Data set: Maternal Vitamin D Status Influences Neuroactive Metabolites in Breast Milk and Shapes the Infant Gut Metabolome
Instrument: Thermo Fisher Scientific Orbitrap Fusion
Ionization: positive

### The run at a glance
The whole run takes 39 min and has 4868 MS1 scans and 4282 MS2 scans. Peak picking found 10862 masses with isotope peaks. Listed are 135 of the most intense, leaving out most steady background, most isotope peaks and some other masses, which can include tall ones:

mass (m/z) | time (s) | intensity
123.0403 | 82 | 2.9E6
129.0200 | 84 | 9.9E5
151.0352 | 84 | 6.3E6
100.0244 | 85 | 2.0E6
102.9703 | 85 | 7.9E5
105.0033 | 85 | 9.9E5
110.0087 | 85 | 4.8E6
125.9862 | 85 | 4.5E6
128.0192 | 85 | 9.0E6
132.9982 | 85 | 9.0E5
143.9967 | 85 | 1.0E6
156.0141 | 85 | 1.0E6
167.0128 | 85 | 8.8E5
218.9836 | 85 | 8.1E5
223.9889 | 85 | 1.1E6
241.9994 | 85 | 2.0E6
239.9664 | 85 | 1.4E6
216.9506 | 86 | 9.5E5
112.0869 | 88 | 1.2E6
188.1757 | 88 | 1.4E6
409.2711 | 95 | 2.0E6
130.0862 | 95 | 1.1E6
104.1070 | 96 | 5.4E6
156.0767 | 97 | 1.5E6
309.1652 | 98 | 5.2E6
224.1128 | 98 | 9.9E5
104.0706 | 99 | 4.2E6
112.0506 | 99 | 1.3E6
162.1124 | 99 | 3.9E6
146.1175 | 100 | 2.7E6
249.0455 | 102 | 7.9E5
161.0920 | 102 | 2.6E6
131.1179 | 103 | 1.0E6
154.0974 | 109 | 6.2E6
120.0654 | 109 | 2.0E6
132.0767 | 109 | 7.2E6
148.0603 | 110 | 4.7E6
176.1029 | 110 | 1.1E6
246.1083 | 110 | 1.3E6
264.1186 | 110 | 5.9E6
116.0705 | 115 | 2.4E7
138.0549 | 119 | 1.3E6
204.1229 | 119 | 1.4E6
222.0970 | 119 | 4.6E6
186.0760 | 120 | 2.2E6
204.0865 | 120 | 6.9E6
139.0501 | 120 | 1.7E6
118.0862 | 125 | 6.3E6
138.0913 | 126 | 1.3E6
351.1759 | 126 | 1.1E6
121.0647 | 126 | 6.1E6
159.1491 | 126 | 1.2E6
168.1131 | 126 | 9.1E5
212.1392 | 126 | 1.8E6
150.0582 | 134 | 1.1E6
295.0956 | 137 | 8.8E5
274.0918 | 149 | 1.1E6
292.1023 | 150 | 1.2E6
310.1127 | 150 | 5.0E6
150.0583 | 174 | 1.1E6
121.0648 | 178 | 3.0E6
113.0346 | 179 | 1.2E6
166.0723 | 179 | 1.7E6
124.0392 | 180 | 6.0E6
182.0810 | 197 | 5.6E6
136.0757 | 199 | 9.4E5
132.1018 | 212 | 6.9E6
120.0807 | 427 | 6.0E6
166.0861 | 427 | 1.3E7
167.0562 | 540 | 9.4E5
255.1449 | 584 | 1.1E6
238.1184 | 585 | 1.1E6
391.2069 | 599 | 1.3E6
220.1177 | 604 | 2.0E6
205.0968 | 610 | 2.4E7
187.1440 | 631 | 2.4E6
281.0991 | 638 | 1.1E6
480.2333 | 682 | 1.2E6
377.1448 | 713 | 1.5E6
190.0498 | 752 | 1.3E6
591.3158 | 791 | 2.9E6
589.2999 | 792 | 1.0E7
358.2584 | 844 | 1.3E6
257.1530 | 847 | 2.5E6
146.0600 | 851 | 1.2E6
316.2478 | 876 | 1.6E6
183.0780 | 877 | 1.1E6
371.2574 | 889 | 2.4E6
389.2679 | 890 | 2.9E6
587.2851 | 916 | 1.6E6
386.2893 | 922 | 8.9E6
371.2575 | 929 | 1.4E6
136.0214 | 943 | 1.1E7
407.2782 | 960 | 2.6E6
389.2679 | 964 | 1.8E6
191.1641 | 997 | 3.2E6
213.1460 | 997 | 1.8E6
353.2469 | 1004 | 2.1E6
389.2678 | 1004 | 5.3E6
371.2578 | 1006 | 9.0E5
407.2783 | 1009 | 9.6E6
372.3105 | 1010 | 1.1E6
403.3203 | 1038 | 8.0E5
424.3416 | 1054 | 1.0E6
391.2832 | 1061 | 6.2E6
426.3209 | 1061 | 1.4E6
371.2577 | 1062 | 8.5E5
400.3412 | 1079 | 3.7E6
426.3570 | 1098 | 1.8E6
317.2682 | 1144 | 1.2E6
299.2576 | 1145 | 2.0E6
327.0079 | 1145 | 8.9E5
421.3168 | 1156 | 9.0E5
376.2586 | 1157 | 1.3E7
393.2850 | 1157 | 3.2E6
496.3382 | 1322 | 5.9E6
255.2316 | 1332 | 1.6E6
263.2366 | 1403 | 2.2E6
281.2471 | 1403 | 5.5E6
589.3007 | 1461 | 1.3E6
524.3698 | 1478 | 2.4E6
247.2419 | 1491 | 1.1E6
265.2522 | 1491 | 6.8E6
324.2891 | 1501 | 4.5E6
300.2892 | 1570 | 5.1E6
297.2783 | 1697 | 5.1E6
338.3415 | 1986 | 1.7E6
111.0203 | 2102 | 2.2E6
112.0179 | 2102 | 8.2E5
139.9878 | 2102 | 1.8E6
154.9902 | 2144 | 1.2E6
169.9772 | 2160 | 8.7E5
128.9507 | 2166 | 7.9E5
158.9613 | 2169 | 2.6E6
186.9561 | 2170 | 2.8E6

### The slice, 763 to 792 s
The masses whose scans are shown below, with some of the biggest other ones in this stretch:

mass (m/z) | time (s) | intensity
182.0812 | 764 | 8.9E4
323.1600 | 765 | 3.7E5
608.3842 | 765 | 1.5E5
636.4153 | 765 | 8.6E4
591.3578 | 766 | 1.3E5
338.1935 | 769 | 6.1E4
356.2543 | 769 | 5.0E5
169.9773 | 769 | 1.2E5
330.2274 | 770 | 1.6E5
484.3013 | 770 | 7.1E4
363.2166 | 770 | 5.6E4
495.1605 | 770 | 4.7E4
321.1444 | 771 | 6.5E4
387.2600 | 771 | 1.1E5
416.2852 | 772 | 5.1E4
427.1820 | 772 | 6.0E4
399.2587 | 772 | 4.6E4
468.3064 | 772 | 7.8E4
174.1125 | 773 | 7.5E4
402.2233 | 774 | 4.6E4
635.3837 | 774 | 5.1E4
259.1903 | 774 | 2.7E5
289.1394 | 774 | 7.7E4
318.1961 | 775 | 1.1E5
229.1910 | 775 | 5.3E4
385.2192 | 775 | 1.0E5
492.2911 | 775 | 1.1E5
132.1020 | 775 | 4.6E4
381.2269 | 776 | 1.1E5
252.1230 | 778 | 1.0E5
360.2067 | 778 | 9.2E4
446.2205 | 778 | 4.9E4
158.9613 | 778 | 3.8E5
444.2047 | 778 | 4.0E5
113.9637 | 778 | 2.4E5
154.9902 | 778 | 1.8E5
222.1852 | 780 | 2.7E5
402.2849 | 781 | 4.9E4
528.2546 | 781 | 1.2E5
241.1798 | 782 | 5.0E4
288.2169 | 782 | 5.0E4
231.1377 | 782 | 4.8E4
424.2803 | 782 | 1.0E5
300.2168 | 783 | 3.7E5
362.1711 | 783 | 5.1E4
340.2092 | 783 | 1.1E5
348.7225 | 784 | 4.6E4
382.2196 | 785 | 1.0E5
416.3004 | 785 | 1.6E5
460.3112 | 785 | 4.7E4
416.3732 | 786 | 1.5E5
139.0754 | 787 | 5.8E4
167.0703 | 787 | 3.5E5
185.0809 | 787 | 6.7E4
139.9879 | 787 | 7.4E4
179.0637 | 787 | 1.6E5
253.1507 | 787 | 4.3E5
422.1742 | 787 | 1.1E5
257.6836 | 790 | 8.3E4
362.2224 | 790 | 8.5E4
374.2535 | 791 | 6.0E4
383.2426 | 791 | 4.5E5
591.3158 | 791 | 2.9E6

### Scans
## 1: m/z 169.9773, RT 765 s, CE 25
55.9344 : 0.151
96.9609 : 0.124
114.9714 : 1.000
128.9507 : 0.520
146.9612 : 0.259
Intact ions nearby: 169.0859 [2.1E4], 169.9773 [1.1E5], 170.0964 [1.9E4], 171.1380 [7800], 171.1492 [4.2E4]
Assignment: Reads as inorganic or metal-containing ion.

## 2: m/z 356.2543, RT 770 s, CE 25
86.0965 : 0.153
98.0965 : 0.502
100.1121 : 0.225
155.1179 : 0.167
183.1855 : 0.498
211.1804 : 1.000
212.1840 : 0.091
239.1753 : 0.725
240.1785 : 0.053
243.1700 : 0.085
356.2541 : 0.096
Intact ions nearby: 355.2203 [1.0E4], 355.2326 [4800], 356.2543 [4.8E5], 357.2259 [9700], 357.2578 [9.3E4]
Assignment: Best ion formula, uncertain: C18H34N3O4+.
Peak formulas, by exact mass:
- 356.2541: precursor
- 243.1700: C12H23N2O3+
- 239.1753: C13H23N2O2+
- 211.1804: C12H23N2O+
- 183.1855: C11H23N2+
- 155.1179: C8H15N2O+
- 100.1121: C6H14N+
- 98.0965: C6H12N+
- 86.0965: C5H12N+

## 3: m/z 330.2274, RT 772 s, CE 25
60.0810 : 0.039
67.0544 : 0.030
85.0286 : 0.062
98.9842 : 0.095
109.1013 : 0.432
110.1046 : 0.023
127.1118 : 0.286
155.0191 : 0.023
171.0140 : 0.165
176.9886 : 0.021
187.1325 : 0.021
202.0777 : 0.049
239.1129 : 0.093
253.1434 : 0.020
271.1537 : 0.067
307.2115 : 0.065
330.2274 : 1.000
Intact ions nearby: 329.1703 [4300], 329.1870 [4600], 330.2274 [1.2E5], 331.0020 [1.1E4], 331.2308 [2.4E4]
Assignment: Best ion formula, uncertain: C17H32NO5+. The call may need more than this one scan.
Peak formulas, by exact mass:
- 330.2274: precursor
- 271.1537: C14H23O5+
- 253.1434: C14H21O4+
- 187.1325: C10H19O3+
- 127.1118: C8H15O+
- 109.1013: C8H13+
- 85.0286: C4H5O2+
- 67.0544: C5H7+
- 60.0810: C3H10N+

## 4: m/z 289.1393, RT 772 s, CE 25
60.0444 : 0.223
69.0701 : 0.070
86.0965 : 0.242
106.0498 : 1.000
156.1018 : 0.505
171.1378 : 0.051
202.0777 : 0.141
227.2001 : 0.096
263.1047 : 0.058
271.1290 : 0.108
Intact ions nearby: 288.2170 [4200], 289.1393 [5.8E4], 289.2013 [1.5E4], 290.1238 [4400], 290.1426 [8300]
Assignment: Likely formula C12H20N2O6 ([M+H]+, ion C12H21N2O6+).
Peak formulas, by exact mass:
- 271.1290: C12H19N2O5+
- 171.1378: C10H19O2+
- 156.1018: C8H14NO2+
- 106.0498: C3H8NO3+
- 86.0965: C5H12N+
- 69.0701: C5H9+
- 60.0444: C2H6NO+

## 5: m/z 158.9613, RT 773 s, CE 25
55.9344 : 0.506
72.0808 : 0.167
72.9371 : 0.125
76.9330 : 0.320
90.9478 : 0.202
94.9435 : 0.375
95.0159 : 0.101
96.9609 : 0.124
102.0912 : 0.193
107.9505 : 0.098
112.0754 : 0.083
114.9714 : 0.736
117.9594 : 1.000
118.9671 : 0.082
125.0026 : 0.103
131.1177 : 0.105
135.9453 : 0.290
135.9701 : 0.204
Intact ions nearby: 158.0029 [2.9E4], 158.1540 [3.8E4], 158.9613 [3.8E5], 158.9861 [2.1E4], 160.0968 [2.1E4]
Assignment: Reads as salt cluster ion.

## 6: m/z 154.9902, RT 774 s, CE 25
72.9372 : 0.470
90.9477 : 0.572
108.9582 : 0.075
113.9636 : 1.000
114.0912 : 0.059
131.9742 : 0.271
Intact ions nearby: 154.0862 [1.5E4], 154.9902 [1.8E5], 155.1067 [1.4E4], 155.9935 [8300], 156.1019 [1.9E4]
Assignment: Reads as inorganic or metal-containing ion.

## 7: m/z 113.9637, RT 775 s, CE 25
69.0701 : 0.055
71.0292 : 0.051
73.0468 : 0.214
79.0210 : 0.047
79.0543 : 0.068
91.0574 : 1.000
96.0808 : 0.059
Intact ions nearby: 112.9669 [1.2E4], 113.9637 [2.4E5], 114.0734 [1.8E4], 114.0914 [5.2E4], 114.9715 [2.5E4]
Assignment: Not annotated.

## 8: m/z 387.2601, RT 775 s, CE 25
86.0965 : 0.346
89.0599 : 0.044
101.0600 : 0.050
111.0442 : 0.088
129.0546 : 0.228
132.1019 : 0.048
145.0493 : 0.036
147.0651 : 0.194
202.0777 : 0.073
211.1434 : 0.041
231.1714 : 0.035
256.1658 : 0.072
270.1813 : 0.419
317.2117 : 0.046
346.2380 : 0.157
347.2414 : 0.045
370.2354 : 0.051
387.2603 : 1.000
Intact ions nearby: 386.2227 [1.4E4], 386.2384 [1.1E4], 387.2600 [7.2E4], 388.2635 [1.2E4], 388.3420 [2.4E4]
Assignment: Ion C18H35N4O5+; neutral C18H34N4O5, RDBE 4; structure open.
Peak formulas, by exact mass:
- 387.2603: precursor
- 270.1813: C13H24N3O3+
- 256.1658: C12H22N3O3+
- 211.1434: C11H19N2O2+
- 147.0651: C6H11O4+
- 145.0493: C6H9O4+
- 132.1019: C6H14NO2+
- 129.0546: C6H9O3+
- 111.0442: C6H7O2+
- 101.0600: C5H9O2+
- 86.0965: C5H12N+

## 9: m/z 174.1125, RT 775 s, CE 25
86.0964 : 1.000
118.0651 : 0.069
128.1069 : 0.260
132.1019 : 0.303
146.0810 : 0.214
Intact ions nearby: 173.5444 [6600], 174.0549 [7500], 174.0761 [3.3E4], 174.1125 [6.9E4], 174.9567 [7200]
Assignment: Tentatively N-acetyl-l-leucine, CC(=O)NC(CC(C)C)C(=O)O or a related isomer (C8H15NO3, [M+H]+).
Peak formulas, by exact mass:
- 146.0810: C6H12NO3+
- 132.1019: C6H14NO2+
- 128.1069: C7H14NO+
- 86.0964: C5H12N+

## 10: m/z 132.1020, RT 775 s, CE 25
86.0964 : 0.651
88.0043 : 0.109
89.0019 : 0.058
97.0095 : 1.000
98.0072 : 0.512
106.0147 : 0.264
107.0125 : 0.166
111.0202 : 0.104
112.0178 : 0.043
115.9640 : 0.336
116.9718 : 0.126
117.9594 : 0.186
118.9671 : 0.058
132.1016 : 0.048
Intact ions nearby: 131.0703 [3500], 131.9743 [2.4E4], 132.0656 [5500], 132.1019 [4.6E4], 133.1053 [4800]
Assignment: Likely formula C6H13NO2 ([M+H]+, ion C6H14NO2+). Much of the strong signal is not assigned to this ion.

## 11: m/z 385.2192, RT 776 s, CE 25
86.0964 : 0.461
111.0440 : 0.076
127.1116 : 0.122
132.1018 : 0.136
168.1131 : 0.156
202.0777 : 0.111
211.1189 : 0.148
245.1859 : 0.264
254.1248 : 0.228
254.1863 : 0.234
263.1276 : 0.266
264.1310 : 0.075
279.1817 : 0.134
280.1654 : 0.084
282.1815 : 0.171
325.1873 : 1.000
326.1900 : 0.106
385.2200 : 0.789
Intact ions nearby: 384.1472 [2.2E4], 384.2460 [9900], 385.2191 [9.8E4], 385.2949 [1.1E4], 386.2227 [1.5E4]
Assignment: Best ion formula, uncertain: C16H29N6O5+.
Peak formulas, by exact mass:
- 385.2200: precursor
- 325.1873: C15H25N4O4+
- 282.1815: C14H24N3O3+
- 280.1654: C14H22N3O3+
- 279.1817: C14H23N4O2+
- 254.1863: C13H24N3O2+
- 254.1248: C10H16N5O3+
- 245.1859: C12H25N2O3+
- 211.1189: C9H15N4O2+
- 168.1131: C8H14N3O+
- 132.1018: C6H14NO2+
- 127.1116: C8H15O+
- 111.0440: C6H7O2+
- 86.0964: C5H12N+

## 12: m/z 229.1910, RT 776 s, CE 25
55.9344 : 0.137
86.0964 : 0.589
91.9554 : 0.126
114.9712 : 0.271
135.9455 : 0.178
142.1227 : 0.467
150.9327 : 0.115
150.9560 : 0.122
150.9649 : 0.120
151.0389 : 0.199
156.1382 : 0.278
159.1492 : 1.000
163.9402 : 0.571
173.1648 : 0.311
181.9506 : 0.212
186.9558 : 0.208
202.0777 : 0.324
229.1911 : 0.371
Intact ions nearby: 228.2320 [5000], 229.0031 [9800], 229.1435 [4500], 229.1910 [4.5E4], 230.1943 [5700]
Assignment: Likely formula C12H24N2O2 ([M+H]+, ion C12H25N2O2+).

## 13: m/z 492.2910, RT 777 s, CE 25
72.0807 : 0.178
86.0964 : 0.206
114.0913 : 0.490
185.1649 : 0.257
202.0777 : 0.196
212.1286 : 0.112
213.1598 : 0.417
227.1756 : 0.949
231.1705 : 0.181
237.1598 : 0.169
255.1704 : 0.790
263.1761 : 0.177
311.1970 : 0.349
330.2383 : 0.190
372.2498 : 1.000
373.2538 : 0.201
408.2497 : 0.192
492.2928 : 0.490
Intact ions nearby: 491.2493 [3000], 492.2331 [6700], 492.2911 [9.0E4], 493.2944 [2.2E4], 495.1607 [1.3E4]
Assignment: Likely formula C22H41N3O9 ([M+H]+, ion C22H42N3O9+).
Peak formulas, by exact mass:
- 492.2928: precursor
- 408.2497: C21H34N3O5+
- 372.2498: C18H34N3O5+
- 330.2383: C16H32N3O4+
- 311.1970: C16H27N2O4+
- 263.1761: C15H23N2O2+
- 255.1704: C13H23N2O3+
- 237.1598: C13H21N2O2+
- 231.1705: C11H23N2O3+
- 227.1756: C12H23N2O2+
- 213.1598: C11H21N2O2+
- 212.1286: C11H18NO3+
- 185.1649: C10H21N2O+
- 114.0913: C6H12NO+
- 86.0964: C5H12N+
- 72.0807: C4H10N+

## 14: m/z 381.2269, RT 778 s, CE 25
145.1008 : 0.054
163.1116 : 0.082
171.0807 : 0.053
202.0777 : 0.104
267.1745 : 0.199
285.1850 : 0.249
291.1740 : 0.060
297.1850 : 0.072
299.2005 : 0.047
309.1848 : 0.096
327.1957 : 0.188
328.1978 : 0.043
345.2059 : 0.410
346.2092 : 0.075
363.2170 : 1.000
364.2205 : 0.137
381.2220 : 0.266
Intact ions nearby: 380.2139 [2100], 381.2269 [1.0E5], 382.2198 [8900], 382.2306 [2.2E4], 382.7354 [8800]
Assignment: Composition C21H33O6+; not identified further.
Peak formulas, by exact mass:
- 363.2170: C21H31O5+
- 345.2059: C21H29O4+
- 327.1957: C21H27O3+
- 309.1848: C21H25O2+
- 299.2005: C20H27O2+
- 297.1850: C20H25O2+
- 291.1740: C21H23O+
- 285.1850: C19H25O2+
- 267.1745: C19H23O+
- 171.0807: C12H11O+
- 163.1116: C11H15O+
- 145.1008: C11H13+

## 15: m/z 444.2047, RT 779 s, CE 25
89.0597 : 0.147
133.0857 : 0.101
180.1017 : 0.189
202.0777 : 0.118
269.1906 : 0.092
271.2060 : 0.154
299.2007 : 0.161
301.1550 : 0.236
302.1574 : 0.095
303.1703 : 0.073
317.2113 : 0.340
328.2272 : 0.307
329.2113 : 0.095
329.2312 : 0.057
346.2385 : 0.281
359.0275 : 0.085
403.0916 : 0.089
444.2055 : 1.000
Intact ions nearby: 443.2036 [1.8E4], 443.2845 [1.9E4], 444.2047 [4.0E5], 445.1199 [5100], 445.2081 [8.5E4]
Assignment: Low-mass fragments fit 133.0857 C6H13O3+, 89.0597 C4H9O2+.

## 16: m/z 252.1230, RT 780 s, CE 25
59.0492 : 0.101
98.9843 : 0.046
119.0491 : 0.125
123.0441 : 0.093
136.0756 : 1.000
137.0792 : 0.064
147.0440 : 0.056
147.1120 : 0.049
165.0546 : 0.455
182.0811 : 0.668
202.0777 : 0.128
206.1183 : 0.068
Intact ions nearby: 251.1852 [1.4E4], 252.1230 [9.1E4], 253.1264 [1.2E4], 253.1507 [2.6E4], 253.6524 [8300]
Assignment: [M+H]+ of Tyr-C4:0 (C13H17NO4); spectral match. CCCC(=O)NC(Cc1ccc(O)cc1)C(=O)O.
Peak formulas, by exact mass:
- 206.1183: C12H16NO2+
- 182.0811: C9H12NO3+ (*NC(Cc1ccc(O)cc1)C(=O)O)
- 165.0546: C9H9O3+ (*C(Cc1ccc(O)cc1)C(=O)O)
- 147.0440: C9H7O2+
- 136.0756: C8H10NO+ tyrosine immonium
- 123.0441: C7H7O2+
- 119.0491: C8H7O+

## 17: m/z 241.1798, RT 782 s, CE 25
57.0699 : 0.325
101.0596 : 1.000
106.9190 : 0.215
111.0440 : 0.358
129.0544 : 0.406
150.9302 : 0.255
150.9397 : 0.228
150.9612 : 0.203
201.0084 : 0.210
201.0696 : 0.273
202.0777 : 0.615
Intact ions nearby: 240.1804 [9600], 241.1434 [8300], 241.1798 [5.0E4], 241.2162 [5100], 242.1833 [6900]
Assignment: Composition C14H25O3+; not identified further. Another ion of the same compound would help confirm this.
Peak formulas, by exact mass:
- 129.0544: C6H9O3+
- 111.0440: C6H7O2+
- 101.0596: C5H9O2+
- 57.0699: C4H9+

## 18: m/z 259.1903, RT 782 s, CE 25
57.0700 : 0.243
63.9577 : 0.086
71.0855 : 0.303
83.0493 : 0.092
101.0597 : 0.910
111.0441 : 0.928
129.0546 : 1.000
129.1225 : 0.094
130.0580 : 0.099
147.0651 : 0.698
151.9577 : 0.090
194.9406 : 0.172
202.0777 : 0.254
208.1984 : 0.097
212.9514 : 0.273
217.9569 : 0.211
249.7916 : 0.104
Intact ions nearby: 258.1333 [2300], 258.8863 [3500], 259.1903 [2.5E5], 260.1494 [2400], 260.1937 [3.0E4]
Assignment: [M+H]+ of C14H26O4; probably Mono(2-ethylhexyl) adipate, CCCCC(CC)COC(=O)CCCCC(=O)O or a near isomer. Likely class: Fatty Acyls.
Candidates for C14H26O4 [M+H]+, with the chance of each:
- Mono(2-ethylhexyl) adipate, CCCCC(CC)COC(=O)CCCCC(=O)O: 0.20
- Diisobutyl adipate, CC(C)COC(=O)CCCCC(=O)OCC(C)C: 0.04
- not listed: 0.76
Peak formulas, by exact mass:
- 147.0651: C6H11O4+
- 129.0546: C6H9O3+
- 111.0441: C6H7O2+
- 101.0597: C5H9O2+
- 83.0493: C5H7O+
- 71.0855: C5H11+
- 57.0700: C4H9+

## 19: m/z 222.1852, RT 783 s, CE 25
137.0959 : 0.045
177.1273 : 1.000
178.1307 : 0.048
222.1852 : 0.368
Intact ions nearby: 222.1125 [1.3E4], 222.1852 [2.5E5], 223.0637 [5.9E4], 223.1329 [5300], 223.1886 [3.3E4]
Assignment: Composition C14H24NO+; not identified further.
Peak formulas, by exact mass:
- 222.1852: precursor
- 177.1273: C12H17O+
- 137.0959: C9H13O+

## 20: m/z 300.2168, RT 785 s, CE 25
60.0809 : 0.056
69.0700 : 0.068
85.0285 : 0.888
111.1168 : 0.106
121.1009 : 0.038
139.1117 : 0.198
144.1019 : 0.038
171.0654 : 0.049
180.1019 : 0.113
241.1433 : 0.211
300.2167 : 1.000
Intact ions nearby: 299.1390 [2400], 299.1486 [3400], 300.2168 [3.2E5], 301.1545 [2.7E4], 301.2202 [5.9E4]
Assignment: [M+H]+ of CAR 9:1, C16H29NO4 (rule-based lipid annotation).
Peak formulas, by exact mass:
- 300.2167: precursor
- 241.1433: C13H21O4+
- 171.0654: C8H11O4+
- 144.1019: C7H14NO2+
- 139.1117: C9H15O+
- 121.1009: C9H13+
- 111.1168: C8H15+
- 85.0285: C4H5O2+
- 69.0700: C5H9+
- 60.0809: C3H10N+

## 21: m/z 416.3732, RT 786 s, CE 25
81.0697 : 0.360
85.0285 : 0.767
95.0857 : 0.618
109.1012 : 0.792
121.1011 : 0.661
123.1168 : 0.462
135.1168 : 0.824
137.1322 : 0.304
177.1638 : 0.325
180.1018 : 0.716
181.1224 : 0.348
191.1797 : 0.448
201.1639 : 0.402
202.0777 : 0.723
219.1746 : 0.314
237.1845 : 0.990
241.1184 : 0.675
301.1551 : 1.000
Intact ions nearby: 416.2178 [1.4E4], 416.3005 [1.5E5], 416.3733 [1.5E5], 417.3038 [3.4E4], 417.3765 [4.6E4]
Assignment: Best ion formula, uncertain: C24H50NO4+. This scan alone may not settle the call. The spectrum may be mixed.
Peak formulas, by exact mass:
- 219.1746: C15H23O+
- 201.1639: C15H21+
- 191.1797: C14H23+
- 181.1224: C11H17O2+
- 177.1638: C13H21+
- 137.1322: C10H17+
- 135.1168: C10H15+
- 123.1168: C9H15+
- 121.1011: C9H13+
- 109.1012: C8H13+
- 95.0857: C7H11+
- 85.0285: C4H5O2+
- 81.0697: C6H9+

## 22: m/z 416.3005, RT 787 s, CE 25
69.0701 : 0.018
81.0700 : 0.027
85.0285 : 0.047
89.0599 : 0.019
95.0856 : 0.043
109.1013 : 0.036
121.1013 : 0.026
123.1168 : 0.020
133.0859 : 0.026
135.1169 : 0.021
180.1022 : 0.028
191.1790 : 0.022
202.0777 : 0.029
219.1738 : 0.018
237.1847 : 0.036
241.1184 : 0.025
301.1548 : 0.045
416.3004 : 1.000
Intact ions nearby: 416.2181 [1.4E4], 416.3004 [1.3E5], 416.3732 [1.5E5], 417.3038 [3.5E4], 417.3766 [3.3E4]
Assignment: A weak lead: CAR 15:1;O2, C22H41NO6, [M+H]+. The call may need more than this one scan. The spectrum may be mixed.
Peak formulas, by exact mass:
- 416.3004: precursor
- 237.1847: C15H25O2+
- 219.1738: C15H23O+
- 191.1790: C14H23+
- 180.1022: C10H14NO2+
- 135.1169: C10H15+
- 123.1168: C9H15+
- 121.1013: C9H13+
- 109.1013: C8H13+
- 95.0856: C7H11+
- 85.0285: C4H5O2+
- 81.0700: C6H9+
- 69.0701: C5H9+

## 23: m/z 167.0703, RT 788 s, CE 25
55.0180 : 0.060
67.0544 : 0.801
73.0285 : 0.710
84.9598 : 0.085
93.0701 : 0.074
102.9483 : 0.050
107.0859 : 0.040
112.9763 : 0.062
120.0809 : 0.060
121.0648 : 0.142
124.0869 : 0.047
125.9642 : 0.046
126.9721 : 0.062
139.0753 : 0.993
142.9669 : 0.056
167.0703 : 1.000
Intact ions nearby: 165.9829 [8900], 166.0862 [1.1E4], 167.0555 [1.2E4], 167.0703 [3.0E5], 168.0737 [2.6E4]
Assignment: Composition C9H11O3+; not identified further.
Peak formulas, by exact mass:
- 167.0703: precursor
- 139.0753: C8H11O2+
- 121.0648: C8H9O+
- 93.0701: C7H9+
- 73.0285: C3H5O2+
- 67.0544: C5H7+
- 55.0180: C3H3O+

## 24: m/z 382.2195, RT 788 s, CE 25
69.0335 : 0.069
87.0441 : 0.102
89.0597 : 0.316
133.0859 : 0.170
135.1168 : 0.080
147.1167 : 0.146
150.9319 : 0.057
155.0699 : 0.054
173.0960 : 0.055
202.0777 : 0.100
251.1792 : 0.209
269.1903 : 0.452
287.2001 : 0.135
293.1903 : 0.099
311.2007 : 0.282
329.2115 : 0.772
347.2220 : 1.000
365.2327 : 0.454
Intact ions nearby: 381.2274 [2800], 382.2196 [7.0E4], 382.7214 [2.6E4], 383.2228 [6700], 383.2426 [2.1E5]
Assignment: Low-mass fragments fit 155.0699 C8H11O3+, 147.1167 C11H15+, 135.1168 C10H15+, 133.0859 C6H13O3+, 89.0597 C4H9O2+, 87.0441 C4H7O2+, 69.0335 C4H5O+.

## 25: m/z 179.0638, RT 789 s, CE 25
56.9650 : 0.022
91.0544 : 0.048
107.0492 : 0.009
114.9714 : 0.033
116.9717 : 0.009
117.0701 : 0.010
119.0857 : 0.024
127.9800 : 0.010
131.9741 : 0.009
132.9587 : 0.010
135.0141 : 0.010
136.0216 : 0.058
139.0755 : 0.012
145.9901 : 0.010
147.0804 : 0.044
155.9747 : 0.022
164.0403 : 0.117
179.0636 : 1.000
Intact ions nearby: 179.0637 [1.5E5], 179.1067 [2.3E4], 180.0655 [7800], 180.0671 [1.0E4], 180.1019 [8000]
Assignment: [M+H]+ of C9H10N2S; best candidate, uncertain: N,N-dimethyl-1,3-benzothiazol-2-amine, CN(C)c1nc2ccccc2s1.
Candidates for C9H10N2S [M+H]+, with the chance of each:
- N,N-dimethyl-1,3-benzothiazol-2-amine, CN(C)c1nc2ccccc2s1: 0.54
- not listed: 0.46
Peak formulas, by exact mass:
- 179.0636: precursor
- 164.0403: C8H8N2S+•
- 136.0216: C7H6NS+
- 119.0857: C9H11+
- 117.0701: C9H9+
- 91.0544: C7H7+

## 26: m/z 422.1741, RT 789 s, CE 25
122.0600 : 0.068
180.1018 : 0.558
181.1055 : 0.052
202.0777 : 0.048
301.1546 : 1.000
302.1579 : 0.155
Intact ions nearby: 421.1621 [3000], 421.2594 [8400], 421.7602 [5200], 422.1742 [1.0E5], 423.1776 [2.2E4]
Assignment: Best ion formula, uncertain: C20H28N3O5S+.
Peak formulas, by exact mass:
- 301.1546: C17H21N2O3+
- 180.1018: C10H14NO2+
- 122.0600: C7H8NO+

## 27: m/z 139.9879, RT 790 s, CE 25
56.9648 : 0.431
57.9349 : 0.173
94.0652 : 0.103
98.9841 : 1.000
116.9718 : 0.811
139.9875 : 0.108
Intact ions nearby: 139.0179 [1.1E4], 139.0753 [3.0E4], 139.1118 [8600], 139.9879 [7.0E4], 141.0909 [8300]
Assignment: Reads as inorganic or metal-containing ion.

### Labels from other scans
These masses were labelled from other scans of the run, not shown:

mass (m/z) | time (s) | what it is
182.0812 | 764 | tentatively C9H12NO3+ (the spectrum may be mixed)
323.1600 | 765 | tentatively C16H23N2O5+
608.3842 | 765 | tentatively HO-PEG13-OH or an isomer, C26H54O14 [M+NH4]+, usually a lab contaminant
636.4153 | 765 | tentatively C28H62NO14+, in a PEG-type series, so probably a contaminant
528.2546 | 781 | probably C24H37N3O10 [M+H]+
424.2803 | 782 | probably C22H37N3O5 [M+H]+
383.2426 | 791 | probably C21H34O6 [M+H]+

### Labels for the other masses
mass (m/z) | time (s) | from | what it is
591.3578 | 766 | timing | probably [M+H]+ of the molecule that gives 608.3842 (tentatively HO-PEG13-OH or an isomer), usually a lab contaminant
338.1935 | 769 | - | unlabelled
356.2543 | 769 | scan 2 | tentatively C18H34N3O4+
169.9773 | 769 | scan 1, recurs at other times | probably an inorganic or metal-containing ion (perhaps background, or a peak's tail)
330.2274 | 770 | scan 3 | tentatively C17H32NO5+
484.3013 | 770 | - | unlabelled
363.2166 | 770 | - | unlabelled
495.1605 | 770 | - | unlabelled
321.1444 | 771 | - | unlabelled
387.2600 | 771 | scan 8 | C18H35N4O5+
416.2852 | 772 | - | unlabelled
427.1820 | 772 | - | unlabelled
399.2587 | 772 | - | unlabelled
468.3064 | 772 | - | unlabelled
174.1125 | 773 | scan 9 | tentatively N-acetyl-l-leucine or an isomer, C8H15NO3 [M+H]+
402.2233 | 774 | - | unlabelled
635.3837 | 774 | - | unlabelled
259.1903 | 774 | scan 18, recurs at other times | likely Mono(2-ethylhexyl) adipate or an isomer, C14H26O4 [M+H]+, usually a lab contaminant (perhaps background, or a peak's tail)
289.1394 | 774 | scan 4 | probably C12H20N2O6 [M+H]+
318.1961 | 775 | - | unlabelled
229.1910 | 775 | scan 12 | probably C12H24N2O2 [M+H]+
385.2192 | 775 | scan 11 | tentatively C16H29N6O5+
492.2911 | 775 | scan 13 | probably C22H41N3O9 [M+H]+
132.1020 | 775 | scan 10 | probably C6H13NO2 [M+H]+ (the spectrum may be mixed)
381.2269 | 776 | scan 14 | C21H33O6+
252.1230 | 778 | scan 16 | putatively Tyr-C4:0, C13H17NO4 [M+H]+
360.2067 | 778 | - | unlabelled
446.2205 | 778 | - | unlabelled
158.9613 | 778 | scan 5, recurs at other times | probably a salt cluster ion (perhaps background, or a peak's tail)
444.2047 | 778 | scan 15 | unlabelled
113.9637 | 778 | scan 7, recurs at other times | unlabelled (perhaps background, or a peak's tail)
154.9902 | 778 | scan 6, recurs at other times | probably an inorganic or metal-containing ion (perhaps background, or a peak's tail)
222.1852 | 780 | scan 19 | C14H24NO+
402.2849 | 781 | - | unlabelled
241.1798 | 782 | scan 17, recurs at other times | probably C14H25O3+ (perhaps background, or a peak's tail)
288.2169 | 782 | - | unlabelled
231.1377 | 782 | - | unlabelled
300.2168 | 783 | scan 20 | CAR 9:1, C16H29NO4 [M+H]+
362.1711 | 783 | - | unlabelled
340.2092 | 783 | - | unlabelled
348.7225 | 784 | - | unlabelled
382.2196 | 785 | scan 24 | unlabelled
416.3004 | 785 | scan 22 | tentatively CAR 15:1;O2, C22H41NO6 [M+H]+ (the spectrum may be mixed)
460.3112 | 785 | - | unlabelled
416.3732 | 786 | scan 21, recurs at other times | tentatively C24H50NO4+ (the spectrum may be mixed) (perhaps background, or a peak's tail)
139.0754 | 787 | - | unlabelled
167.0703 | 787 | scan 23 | C9H11O3+
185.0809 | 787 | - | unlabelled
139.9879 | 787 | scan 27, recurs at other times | probably an inorganic or metal-containing ion (perhaps background, or a peak's tail)
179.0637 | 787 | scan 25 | tentatively N,N-dimethyl-1,3-benzothiazol-2-amine, C9H10N2S [M+H]+, usually a lab contaminant
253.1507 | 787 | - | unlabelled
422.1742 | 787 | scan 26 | tentatively C20H28N3O5S+
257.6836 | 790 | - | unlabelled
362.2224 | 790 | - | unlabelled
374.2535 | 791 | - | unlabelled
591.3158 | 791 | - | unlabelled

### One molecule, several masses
- At 765 s, 2 masses probably come from one molecule, tentatively HO-PEG13-OH or an isomer (C26H54O14), usually a lab contaminant: 608.3842 [M+NH4]+ and 591.3578 [M+H]+.